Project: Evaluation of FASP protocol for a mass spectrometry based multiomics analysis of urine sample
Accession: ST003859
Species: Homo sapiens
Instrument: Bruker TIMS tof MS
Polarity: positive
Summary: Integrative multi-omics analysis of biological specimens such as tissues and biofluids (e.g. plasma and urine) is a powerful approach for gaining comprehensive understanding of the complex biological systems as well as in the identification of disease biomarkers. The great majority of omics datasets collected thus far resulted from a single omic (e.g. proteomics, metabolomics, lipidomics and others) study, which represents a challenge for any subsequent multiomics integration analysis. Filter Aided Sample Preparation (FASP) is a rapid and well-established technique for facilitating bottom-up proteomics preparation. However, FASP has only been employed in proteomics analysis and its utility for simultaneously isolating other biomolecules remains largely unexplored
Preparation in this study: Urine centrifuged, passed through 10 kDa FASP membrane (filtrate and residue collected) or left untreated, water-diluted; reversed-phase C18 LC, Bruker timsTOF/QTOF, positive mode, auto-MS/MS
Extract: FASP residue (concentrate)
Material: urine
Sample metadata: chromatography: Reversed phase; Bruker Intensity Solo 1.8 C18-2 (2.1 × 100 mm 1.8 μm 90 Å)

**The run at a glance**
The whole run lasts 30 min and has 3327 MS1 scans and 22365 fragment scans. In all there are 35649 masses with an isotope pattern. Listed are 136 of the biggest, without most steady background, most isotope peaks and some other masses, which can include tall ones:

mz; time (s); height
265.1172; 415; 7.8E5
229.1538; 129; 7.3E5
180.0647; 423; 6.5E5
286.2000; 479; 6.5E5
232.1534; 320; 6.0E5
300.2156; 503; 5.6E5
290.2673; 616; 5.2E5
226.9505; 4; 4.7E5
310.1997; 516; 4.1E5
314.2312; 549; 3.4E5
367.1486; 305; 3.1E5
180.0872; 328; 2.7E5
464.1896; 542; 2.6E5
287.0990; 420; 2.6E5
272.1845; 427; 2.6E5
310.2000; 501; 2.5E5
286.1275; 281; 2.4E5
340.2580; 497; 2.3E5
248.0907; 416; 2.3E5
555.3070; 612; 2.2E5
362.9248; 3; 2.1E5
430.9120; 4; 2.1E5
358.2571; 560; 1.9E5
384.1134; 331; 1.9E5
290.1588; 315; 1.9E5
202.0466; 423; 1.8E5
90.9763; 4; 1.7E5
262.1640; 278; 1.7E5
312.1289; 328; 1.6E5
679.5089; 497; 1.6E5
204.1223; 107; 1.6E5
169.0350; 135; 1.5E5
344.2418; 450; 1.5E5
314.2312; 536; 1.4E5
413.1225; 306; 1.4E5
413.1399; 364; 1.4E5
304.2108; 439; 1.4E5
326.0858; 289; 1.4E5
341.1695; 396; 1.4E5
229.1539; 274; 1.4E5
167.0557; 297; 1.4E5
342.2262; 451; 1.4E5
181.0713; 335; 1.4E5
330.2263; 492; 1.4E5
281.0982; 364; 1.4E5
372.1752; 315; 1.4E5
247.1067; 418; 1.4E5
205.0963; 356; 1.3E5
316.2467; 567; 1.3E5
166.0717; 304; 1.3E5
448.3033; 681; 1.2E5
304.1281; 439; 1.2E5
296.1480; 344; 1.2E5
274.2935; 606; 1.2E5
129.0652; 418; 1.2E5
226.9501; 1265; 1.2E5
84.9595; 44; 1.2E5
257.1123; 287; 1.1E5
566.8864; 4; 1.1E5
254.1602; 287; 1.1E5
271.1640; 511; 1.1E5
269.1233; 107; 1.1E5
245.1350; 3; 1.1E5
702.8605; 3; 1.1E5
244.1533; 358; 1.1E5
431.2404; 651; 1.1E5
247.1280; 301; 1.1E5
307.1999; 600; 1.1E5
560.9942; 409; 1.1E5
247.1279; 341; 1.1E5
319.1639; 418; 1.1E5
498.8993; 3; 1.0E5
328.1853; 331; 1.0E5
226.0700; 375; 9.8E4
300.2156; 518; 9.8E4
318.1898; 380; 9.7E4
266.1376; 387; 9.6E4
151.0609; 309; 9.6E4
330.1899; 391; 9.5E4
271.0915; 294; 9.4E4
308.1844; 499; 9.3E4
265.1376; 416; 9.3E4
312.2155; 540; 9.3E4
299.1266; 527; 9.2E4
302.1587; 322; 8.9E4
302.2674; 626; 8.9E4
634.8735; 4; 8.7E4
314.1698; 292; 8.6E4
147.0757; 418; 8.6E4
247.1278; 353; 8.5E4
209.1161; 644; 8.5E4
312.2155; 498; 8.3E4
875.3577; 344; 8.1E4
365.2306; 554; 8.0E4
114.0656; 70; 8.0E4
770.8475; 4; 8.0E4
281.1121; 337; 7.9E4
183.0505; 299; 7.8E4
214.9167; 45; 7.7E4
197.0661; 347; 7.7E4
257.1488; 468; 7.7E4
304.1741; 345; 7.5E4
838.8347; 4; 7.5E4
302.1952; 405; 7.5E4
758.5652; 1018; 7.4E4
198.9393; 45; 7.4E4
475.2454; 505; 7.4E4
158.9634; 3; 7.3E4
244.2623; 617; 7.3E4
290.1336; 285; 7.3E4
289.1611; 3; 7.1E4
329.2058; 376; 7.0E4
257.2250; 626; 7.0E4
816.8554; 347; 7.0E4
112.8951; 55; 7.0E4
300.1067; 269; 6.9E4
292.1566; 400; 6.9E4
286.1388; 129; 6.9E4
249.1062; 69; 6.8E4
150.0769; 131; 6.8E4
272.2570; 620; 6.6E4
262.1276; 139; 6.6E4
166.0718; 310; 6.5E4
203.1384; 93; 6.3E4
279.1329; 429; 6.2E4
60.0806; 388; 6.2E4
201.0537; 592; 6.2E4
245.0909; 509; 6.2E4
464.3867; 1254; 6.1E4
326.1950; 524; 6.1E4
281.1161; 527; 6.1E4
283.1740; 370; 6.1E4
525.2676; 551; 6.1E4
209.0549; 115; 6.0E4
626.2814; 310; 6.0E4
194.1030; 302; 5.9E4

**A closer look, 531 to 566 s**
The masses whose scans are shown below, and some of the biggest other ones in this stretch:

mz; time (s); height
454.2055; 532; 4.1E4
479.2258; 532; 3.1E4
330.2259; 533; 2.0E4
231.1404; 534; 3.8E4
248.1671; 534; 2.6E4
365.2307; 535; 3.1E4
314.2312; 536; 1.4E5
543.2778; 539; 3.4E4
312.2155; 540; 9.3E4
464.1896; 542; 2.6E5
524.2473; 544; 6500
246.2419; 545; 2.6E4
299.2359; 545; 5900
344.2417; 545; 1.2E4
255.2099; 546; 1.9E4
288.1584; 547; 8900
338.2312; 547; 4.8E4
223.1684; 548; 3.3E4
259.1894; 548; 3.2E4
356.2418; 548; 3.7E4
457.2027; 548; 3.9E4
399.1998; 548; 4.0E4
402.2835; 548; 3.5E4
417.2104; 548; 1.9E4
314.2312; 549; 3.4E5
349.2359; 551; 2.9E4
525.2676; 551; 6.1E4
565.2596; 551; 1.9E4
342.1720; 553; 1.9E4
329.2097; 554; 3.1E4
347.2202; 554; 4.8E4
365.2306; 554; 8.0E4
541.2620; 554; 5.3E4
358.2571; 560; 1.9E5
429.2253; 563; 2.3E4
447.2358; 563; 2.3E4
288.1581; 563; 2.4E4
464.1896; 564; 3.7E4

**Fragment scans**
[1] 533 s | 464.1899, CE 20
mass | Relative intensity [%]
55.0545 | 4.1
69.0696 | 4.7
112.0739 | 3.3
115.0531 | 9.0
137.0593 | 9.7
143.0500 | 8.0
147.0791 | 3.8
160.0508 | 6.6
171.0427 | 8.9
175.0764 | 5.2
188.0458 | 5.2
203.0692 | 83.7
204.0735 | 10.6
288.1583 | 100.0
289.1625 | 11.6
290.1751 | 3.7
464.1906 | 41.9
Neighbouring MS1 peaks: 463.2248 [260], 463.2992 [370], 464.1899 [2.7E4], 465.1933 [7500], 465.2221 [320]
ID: Ion C23H30NO9+, likely [M+H]+ of C23H29NO9; structure open. Estimated probability 0.94. Class: Organooxygen compounds.
Peak formulas, by exact mass:
55.0545 C4H7+
69.0696 C5H9+
115.0531 C9H7+
137.0593 C8H9O2+
171.0427 C11H7O2+
203.0692 C12H11O3+
288.1583 C17H22NO3+
464.1906 C23H30NO9+ (precursor)
Possible structures for C23H29NO9 [M+H]+ (probability):
COc1cc(C=CC=CC(=O)N2CCCCC2)ccc1OC1OC(C(=O)O)C(O)C(O)C1O (in silico) 0.21
COc1ccc(C=CC=CC(=O)N2CCCCC2)cc1OC1OC(C(=O)O)C(O)C(O)C1O (in silico) 0.03
something else 0.76

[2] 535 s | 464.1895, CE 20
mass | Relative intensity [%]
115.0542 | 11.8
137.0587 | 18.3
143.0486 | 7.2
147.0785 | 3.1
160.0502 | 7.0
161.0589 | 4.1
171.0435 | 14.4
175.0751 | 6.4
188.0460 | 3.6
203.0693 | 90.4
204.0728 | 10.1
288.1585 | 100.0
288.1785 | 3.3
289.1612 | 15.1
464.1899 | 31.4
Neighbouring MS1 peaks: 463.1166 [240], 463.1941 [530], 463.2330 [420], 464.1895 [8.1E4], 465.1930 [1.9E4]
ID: Ion C23H30NO9+, likely [M+H]+ of C23H29NO9; structure open. Estimated probability 0.95. Class: Organooxygen compounds.
Peak formulas, by exact mass:
115.0542 C9H7+
137.0587 C8H9O2+
143.0486 C10H7O+
161.0589 C10H9O2+
171.0435 C11H7O2+
175.0751 C11H11O2+
203.0693 C12H11O3+
288.1585 C17H22NO3+
464.1899 C23H30NO9+ (precursor)
Possible structures for C23H29NO9 [M+H]+ (probability):
COc1cc(C=CC=CC(=O)N2CCCCC2)ccc1OC1OC(C(=O)O)C(O)C(O)C1O (in silico) 0.21
COc1ccc(C=CC=CC(=O)N2CCCCC2)cc1OC1OC(C(=O)O)C(O)C(O)C1O (in silico) 0.03
something else 0.76

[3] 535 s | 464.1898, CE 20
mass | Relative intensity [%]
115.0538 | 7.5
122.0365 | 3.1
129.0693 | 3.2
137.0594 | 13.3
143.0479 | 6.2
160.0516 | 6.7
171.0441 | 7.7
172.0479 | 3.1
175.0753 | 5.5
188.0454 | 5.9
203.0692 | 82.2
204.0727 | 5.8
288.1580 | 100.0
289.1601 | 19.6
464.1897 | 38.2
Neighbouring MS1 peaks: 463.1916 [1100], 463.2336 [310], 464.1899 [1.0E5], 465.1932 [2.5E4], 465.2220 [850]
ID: Ion C23H30NO9+, likely [M+H]+ of C23H29NO9; structure open. Estimated probability 0.95. Class: Organooxygen compounds.
Peak formulas, by exact mass:
115.0538 C9H7+
137.0594 C8H9O2+
143.0479 C10H7O+
171.0441 C11H7O2+
175.0753 C11H11O2+
203.0692 C12H11O3+
288.1580 C17H22NO3+
464.1897 C23H30NO9+ (precursor)
Possible structures for C23H29NO9 [M+H]+ (probability):
COc1cc(C=CC=CC(=O)N2CCCCC2)ccc1OC1OC(C(=O)O)C(O)C(O)C1O (in silico) 0.21
COc1ccc(C=CC=CC(=O)N2CCCCC2)cc1OC1OC(C(=O)O)C(O)C(O)C1O (in silico) 0.03
something else 0.76

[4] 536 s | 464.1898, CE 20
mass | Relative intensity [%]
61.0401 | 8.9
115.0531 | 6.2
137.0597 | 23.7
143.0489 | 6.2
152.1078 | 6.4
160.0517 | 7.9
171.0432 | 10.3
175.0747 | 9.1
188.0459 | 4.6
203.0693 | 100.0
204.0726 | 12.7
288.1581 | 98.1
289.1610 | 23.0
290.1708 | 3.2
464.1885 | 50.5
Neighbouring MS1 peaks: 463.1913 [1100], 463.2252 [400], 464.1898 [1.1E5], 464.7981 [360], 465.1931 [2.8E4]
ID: Ion C23H30NO9+, likely [M+H]+ of C23H29NO9; structure open. Estimated probability 0.95. Class: Organooxygen compounds.
Peak formulas, by exact mass:
115.0531 C9H7+
137.0597 C8H9O2+
143.0489 C10H7O+
171.0432 C11H7O2+
175.0747 C11H11O2+
203.0693 C12H11O3+
288.1581 C17H22NO3+
464.1885 C23H30NO9+ (precursor)
Possible structures for C23H29NO9 [M+H]+ (probability):
COc1cc(C=CC=CC(=O)N2CCCCC2)ccc1OC1OC(C(=O)O)C(O)C(O)C1O (in silico) 0.21
COc1ccc(C=CC=CC(=O)N2CCCCC2)cc1OC1OC(C(=O)O)C(O)C(O)C1O (in silico) 0.03
something else 0.76

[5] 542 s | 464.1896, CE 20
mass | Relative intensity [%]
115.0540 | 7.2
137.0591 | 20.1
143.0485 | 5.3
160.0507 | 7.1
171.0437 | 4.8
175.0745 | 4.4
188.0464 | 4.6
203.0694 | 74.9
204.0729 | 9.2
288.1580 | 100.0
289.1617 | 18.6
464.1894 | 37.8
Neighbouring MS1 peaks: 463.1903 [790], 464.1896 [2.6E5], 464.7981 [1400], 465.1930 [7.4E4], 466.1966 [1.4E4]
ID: Ion C23H30NO9+, likely [M+H]+ of C23H29NO9; structure open. Estimated probability 0.96. Class: Organooxygen compounds.
Peak formulas, by exact mass:
115.0540 C9H7+
137.0591 C8H9O2+
143.0485 C10H7O+
171.0437 C11H7O2+
175.0745 C11H11O2+
203.0694 C12H11O3+
288.1580 C17H22NO3+
464.1894 C23H30NO9+ (precursor)
Possible structures for C23H29NO9 [M+H]+ (probability):
COc1cc(C=CC=CC(=O)N2CCCCC2)ccc1OC1OC(C(=O)O)C(O)C(O)C1O (in silico) 0.21
COc1ccc(C=CC=CC(=O)N2CCCCC2)cc1OC1OC(C(=O)O)C(O)C(O)C1O (in silico) 0.03
something else 0.76

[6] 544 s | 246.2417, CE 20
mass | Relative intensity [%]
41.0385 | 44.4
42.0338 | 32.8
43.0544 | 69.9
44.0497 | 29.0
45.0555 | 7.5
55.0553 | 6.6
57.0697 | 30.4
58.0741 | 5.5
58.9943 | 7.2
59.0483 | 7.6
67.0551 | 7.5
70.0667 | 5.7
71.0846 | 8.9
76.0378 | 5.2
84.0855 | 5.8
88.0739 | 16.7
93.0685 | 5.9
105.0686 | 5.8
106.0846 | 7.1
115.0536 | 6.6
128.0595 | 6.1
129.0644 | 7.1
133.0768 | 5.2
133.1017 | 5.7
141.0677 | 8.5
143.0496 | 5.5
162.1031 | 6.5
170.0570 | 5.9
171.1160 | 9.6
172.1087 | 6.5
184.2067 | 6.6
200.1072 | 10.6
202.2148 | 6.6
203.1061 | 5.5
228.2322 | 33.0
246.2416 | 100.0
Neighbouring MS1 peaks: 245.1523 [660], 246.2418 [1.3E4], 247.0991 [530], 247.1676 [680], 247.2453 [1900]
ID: Ion C14H32NO2+, likely [M+H]+ of C14H31NO2; structure open. Estimated probability 0.73.
Peak formulas, by exact mass:
41.0385 C3H5+
42.0338 C2H4N+
43.0544 C3H7+
44.0497 C2H6N+
57.0697 C4H9+
59.0483 C3H7O+
71.0846 C5H11+
202.2148 C12H28NO+
228.2322 C14H30NO+
246.2416 C14H32NO2+ (precursor)
Possible structures for C14H31NO2 [M+H]+ (probability):
2-[decyl(2-hydroxyethyl)amino]ethanol, CCCCCCCCCCN(CCO)CCO 0.10
something else 0.90

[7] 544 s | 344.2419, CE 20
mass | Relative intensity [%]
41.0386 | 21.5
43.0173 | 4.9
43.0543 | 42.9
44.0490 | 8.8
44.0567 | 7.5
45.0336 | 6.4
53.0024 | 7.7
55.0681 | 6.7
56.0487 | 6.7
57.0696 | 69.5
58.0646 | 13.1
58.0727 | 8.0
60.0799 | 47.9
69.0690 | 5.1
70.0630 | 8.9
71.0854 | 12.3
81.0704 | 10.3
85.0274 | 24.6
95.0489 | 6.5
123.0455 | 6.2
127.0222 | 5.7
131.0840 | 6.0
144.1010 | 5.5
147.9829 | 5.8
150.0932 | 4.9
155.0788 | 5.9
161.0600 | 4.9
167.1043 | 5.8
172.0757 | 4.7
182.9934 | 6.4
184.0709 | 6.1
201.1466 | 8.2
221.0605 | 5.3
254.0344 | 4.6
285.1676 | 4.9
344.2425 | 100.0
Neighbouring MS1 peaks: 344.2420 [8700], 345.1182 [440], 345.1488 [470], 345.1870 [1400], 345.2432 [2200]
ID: Best ion formula, uncertain: C18H34NO5+. Estimated probability 0.58.
Peak formulas, by exact mass:
41.0386 C3H5+
43.0173 C2H3O+
43.0543 C3H7+
44.0490 C2H6N+
45.0336 C2H5O+
53.0024 C3HO+
56.0487 C3H6N+
57.0696 C4H9+
58.0646 C3H8N+
60.0799 C3H10N+
69.0690 C5H9+
71.0854 C5H11+
81.0704 C6H9+
85.0274 C4H5O2+
95.0489 C6H7O+
144.1010 C7H14NO2+
161.0600 C10H9O2+
172.0757 C11H10NO+
285.1676 C15H25O5+
344.2425 C18H34NO5+ (precursor)

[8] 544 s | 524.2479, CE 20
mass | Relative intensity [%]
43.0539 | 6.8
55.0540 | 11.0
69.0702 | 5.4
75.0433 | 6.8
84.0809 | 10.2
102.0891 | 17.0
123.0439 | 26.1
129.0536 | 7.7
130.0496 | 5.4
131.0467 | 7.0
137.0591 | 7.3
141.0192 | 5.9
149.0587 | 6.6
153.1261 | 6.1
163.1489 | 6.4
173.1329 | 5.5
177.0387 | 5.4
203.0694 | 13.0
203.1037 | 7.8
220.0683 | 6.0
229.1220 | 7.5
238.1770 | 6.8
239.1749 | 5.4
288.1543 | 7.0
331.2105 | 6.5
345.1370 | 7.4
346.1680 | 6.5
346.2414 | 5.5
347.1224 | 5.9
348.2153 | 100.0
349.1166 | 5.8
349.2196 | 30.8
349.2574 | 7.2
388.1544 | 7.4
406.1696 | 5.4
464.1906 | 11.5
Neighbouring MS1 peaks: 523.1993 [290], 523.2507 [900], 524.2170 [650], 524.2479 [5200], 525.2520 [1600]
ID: Best ion formula, uncertain: C26H38NO10+. A better scan would help confirm this. Estimated probability 0.76.
Peak formulas, by exact mass:
43.0539 C3H7+
55.0540 C4H7+
69.0702 C5H9+
75.0433 C3H7O2+
84.0809 C5H10N+
123.0439 C7H7O2+
129.0536 C6H9O3+
130.0496 C5H8NO3+
137.0591 C8H9O2+
149.0587 C9H9O2+
153.1261 C10H17O+
177.0387 C6H9O6+
203.0694 C12H11O3+
229.1220 C15H17O2+
331.2105 C17H31O6+
348.2153 C20H30NO4+
406.1696 C17H28NO10+
464.1906 C23H30NO9+

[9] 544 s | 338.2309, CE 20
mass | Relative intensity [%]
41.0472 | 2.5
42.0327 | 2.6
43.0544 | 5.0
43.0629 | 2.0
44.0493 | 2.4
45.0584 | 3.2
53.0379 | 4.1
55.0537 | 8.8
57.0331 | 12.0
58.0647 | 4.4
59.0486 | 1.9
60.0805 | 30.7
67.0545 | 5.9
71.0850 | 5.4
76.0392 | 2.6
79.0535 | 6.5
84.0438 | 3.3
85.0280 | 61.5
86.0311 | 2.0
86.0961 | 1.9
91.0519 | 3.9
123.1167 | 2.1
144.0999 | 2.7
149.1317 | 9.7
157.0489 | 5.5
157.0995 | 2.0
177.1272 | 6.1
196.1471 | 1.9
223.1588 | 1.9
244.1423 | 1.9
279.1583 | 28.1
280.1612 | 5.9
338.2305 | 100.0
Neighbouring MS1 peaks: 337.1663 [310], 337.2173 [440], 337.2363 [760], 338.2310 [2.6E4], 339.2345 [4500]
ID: CAR 12:3, C19H31NO4, [M+H]+; acylcarnitine by its class-specific fragments.
Peak formulas, by exact mass:
42.0327 C2H4N+
43.0544 C3H7+
53.0379 C4H5+
55.0537 C4H7+
57.0331 C3H5O+
58.0647 C3H8N+
60.0805 C3H10N+
67.0545 C5H7+
71.0850 C5H11+
76.0392 C2H6NO2+
79.0535 C6H7+
84.0438 C4H6NO+
85.0280 C4H5O2+
149.1317 C11H17+
157.0489 C7H9O4+
177.1272 C12H17O+
279.1583 C16H23O4+
338.2305 C19H32NO4+ (precursor)

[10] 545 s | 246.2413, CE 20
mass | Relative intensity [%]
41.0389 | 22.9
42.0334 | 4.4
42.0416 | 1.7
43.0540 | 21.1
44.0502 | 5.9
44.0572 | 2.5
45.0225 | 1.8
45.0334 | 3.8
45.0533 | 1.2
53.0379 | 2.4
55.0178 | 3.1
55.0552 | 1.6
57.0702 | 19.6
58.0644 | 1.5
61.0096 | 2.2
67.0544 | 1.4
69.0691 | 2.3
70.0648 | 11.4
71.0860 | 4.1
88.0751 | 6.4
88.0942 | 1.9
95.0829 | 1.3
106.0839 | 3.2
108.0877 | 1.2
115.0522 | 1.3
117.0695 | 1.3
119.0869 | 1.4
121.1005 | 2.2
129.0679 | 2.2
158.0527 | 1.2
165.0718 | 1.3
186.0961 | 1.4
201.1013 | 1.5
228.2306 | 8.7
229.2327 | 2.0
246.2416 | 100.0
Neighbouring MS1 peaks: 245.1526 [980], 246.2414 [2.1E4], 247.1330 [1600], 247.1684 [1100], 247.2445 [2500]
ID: Ion C14H32NO2+, likely [M+H]+ of C14H31NO2; structure open. Estimated probability 0.75.
Peak formulas, by exact mass:
41.0389 C3H5+
42.0334 C2H4N+
43.0540 C3H7+
44.0502 C2H6N+
45.0334 C2H5O+
53.0379 C4H5+
55.0178 C3H3O+
57.0702 C4H9+
58.0644 C3H8N+
67.0544 C5H7+
69.0691 C5H9+
70.0648 C4H8N+
71.0860 C5H11+
88.0751 C4H10NO+
121.1005 C9H13+
228.2306 C14H30NO+
246.2416 C14H32NO2+ (precursor)
Possible structures for C14H31NO2 [M+H]+ (probability):
2-[decyl(2-hydroxyethyl)amino]ethanol, CCCCCCCCCCN(CCO)CCO 0.10
something else 0.90

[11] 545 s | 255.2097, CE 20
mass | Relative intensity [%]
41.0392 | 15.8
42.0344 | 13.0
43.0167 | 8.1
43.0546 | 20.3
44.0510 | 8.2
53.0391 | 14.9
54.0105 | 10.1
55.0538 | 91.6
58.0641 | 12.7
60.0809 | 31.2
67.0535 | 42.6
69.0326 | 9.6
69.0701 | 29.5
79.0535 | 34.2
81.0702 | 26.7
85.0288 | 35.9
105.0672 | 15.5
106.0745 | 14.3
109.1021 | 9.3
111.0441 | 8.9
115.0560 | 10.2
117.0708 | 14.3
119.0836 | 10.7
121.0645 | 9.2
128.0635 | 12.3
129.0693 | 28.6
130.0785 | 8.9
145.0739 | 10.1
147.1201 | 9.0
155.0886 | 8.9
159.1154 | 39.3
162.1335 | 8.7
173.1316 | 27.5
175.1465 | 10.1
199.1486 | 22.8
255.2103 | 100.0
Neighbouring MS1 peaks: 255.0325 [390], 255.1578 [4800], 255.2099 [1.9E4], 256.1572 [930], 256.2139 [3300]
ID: Best ion formula, uncertain: C19H27+. Estimated probability 0.66.
Peak formulas, by exact mass:
41.0392 C3H5+
43.0546 C3H7+
53.0391 C4H5+
55.0538 C4H7+
67.0535 C5H7+
69.0701 C5H9+
79.0535 C6H7+
81.0702 C6H9+
129.0693 C10H9+
159.1154 C12H15+
173.1316 C13H17+
175.1465 C13H19+
255.2103 C19H27+ (precursor)

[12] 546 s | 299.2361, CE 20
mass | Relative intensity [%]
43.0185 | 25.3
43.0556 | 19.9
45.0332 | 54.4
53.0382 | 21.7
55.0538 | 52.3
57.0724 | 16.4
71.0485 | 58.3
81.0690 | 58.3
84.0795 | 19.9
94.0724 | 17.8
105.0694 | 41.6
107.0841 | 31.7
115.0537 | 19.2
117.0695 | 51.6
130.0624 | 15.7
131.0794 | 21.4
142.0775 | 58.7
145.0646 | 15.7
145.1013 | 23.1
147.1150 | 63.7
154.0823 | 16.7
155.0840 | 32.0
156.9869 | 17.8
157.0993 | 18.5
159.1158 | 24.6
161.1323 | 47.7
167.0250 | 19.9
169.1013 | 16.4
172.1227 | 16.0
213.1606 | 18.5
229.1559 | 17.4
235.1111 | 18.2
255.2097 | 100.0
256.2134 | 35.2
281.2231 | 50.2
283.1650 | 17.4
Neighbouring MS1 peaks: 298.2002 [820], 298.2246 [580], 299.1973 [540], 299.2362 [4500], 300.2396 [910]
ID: Low-mass fragments fit 161.1323 C12H17+, 159.1158 C12H15+, 117.0695 C9H9+, 115.0537 C9H7+, 105.0694 C8H9+, 81.0690 C6H9+, 71.0485 C4H7O+, 55.0538 C4H7+, 53.0382 C4H5+, 45.0332 C2H5O+.

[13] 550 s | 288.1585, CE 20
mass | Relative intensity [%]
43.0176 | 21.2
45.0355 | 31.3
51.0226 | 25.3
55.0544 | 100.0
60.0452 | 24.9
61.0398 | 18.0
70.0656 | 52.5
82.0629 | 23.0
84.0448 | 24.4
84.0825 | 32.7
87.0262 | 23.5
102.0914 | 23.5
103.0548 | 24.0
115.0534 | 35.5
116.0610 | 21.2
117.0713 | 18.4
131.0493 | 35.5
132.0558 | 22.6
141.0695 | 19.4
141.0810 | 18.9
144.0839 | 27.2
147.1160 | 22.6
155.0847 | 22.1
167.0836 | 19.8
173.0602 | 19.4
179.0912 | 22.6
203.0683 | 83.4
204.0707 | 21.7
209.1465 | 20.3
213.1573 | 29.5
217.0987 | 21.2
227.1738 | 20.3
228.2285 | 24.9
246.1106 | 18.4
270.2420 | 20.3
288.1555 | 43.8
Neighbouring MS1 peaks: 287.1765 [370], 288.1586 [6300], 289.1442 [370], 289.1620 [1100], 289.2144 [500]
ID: Best ion formula, uncertain: C17H22NO3+.

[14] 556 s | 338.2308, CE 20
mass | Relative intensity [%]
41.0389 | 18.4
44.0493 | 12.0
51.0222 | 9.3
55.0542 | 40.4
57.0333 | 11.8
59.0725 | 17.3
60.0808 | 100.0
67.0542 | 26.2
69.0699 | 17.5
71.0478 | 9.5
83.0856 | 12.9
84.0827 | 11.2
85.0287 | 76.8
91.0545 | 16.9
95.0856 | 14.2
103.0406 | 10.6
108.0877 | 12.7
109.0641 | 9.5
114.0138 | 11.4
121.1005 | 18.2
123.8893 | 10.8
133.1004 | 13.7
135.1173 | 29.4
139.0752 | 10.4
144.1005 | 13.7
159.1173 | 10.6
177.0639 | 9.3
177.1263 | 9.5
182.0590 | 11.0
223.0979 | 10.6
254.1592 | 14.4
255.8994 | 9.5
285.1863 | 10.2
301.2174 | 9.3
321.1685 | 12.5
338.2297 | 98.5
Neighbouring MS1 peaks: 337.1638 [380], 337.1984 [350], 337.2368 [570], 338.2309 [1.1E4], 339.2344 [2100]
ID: Best ion formula, uncertain: C19H32NO4+. Estimated probability 0.80.
Peak formulas, by exact mass:
41.0389 C3H5+
44.0493 C2H6N+
51.0222 C4H3+
55.0542 C4H7+
57.0333 C3H5O+
60.0808 C3H10N+
67.0542 C5H7+
69.0699 C5H9+
83.0856 C6H11+
85.0287 C4H5O2+
91.0545 C7H7+
95.0856 C7H11+
103.0406 C7H5N+•
109.0641 C7H9O+
121.1005 C9H13+
133.1004 C10H13+
139.0752 C8H11O2+
144.1005 C7H14NO2+
177.1263 C12H17O+
338.2297 C19H32NO4+ (precursor)

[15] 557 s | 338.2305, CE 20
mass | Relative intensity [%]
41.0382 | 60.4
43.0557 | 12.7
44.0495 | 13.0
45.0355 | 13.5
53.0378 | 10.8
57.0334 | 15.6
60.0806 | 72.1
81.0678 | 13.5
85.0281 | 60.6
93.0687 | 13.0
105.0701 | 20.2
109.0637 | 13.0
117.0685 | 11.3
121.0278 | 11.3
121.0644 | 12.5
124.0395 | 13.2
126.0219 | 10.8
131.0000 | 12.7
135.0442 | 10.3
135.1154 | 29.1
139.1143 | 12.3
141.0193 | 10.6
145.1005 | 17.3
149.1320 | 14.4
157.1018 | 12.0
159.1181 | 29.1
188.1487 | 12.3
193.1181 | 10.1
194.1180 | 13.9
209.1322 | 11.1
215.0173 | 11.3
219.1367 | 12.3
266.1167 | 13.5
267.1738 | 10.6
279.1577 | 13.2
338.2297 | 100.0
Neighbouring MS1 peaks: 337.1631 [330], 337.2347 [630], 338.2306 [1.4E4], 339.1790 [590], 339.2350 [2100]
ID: Best ion formula, uncertain: C19H32NO4+. Estimated probability 0.50.
Peak formulas, by exact mass:
41.0382 C3H5+
44.0495 C2H6N+
53.0378 C4H5+
57.0334 C3H5O+
60.0806 C3H10N+
85.0281 C4H5O2+
93.0687 C7H9+
105.0701 C8H9+
109.0637 C7H9O+
117.0685 C9H9+
121.0278 C7H5O2+
121.0644 C8H9O+
124.0395 C6H6NO2+
135.0442 C8H7O2+
135.1154 C10H15+
145.1005 C11H13+
149.1320 C11H17+
209.1322 C16H17+
219.1367 C14H19O2+
267.1738 C19H23O+
279.1577 C16H23O4+
338.2297 C19H32NO4+ (precursor)

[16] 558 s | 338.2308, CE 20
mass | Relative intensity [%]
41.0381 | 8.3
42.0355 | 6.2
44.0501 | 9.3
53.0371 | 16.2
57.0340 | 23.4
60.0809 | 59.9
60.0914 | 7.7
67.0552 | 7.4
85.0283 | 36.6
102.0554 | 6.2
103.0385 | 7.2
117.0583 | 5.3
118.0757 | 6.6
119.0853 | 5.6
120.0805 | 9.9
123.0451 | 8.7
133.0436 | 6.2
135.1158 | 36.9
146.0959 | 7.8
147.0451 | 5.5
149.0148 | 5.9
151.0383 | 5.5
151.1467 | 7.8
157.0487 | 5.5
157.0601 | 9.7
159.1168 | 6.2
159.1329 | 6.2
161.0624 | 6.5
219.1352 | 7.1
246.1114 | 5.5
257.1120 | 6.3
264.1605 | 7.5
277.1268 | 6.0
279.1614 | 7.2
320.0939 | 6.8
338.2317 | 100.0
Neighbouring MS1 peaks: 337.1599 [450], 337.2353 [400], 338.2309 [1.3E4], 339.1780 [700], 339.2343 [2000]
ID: Best ion formula, uncertain: C19H32NO4+. Estimated probability 0.81.
Peak formulas, by exact mass:
41.0381 C3H5+
44.0501 C2H6N+
57.0340 C3H5O+
60.0809 C3H10N+
85.0283 C4H5O2+
102.0554 C4H8NO2+
103.0385 C4H7O3+
119.0853 C9H11+
120.0805 C8H10N+
135.1158 C10H15+
146.0959 C10H12N+
151.0383 C8H7O3+
151.1467 C11H19+
157.0487 C7H9O4+
159.1168 C12H15+
338.2317 C19H32NO4+ (precursor)

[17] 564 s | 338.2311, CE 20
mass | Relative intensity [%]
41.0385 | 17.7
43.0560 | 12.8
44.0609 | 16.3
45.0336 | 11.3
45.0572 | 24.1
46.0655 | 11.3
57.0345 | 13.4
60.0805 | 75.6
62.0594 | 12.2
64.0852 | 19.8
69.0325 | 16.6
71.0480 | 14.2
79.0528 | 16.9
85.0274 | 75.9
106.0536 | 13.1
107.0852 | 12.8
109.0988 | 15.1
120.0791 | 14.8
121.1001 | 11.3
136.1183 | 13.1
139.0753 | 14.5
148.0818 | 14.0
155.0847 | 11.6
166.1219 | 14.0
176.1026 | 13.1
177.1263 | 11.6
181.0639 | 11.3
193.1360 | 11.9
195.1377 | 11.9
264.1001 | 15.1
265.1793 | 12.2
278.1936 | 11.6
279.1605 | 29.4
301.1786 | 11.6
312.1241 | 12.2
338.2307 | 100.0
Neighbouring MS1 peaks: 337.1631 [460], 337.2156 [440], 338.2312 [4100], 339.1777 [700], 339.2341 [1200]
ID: Best ion formula, uncertain: C19H32NO4+. Estimated probability 0.82.
Peak formulas, by exact mass:
41.0385 C3H5+
45.0336 C2H5O+
46.0655 C2H8N+
60.0805 C3H10N+
62.0594 C2H8NO+
69.0325 C4H5O+
71.0480 C4H7O+
85.0274 C4H5O2+
107.0852 C8H11+
121.1001 C9H13+
139.0753 C8H11O2+
155.0847 C12H11+
166.1219 C10H16NO+
177.1263 C12H17O+
181.0639 C13H9O+
195.1377 C12H19O2+
265.1793 C16H25O3+
338.2307 C19H32NO4+ (precursor)

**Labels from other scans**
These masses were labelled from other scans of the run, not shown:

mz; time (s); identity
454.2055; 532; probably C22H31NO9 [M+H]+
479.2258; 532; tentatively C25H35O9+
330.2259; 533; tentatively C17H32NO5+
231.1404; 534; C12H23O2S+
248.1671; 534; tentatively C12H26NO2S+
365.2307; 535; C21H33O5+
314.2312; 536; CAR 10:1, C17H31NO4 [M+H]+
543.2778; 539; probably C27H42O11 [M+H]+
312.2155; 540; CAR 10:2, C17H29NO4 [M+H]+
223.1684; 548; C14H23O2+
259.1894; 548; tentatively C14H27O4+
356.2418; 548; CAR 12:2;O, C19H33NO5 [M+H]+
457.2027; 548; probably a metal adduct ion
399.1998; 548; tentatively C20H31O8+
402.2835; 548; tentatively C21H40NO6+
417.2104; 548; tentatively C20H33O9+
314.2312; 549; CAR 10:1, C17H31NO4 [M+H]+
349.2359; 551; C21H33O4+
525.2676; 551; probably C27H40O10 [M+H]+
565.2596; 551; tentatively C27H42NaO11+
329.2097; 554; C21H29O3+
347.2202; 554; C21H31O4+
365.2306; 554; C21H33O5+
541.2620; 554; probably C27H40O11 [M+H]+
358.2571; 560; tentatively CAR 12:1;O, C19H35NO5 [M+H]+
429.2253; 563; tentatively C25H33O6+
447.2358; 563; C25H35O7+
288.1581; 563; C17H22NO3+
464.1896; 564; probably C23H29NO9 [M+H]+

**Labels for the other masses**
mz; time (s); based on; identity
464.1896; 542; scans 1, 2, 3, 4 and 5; probably C23H29NO9 [M+H]+
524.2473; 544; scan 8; tentatively C26H38NO10+
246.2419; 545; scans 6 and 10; probably C14H31NO2 [M+H]+
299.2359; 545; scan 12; no label
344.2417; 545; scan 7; tentatively C18H34NO5+
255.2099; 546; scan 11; tentatively C19H27+
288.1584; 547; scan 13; tentatively C17H22NO3+
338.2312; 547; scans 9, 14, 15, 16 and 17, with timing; CAR 12:3, C19H31NO4 [M+H]+, though it may just be [M+H-H2O]+ of the molecule that gives 356.2418 (CAR 12:2;O)
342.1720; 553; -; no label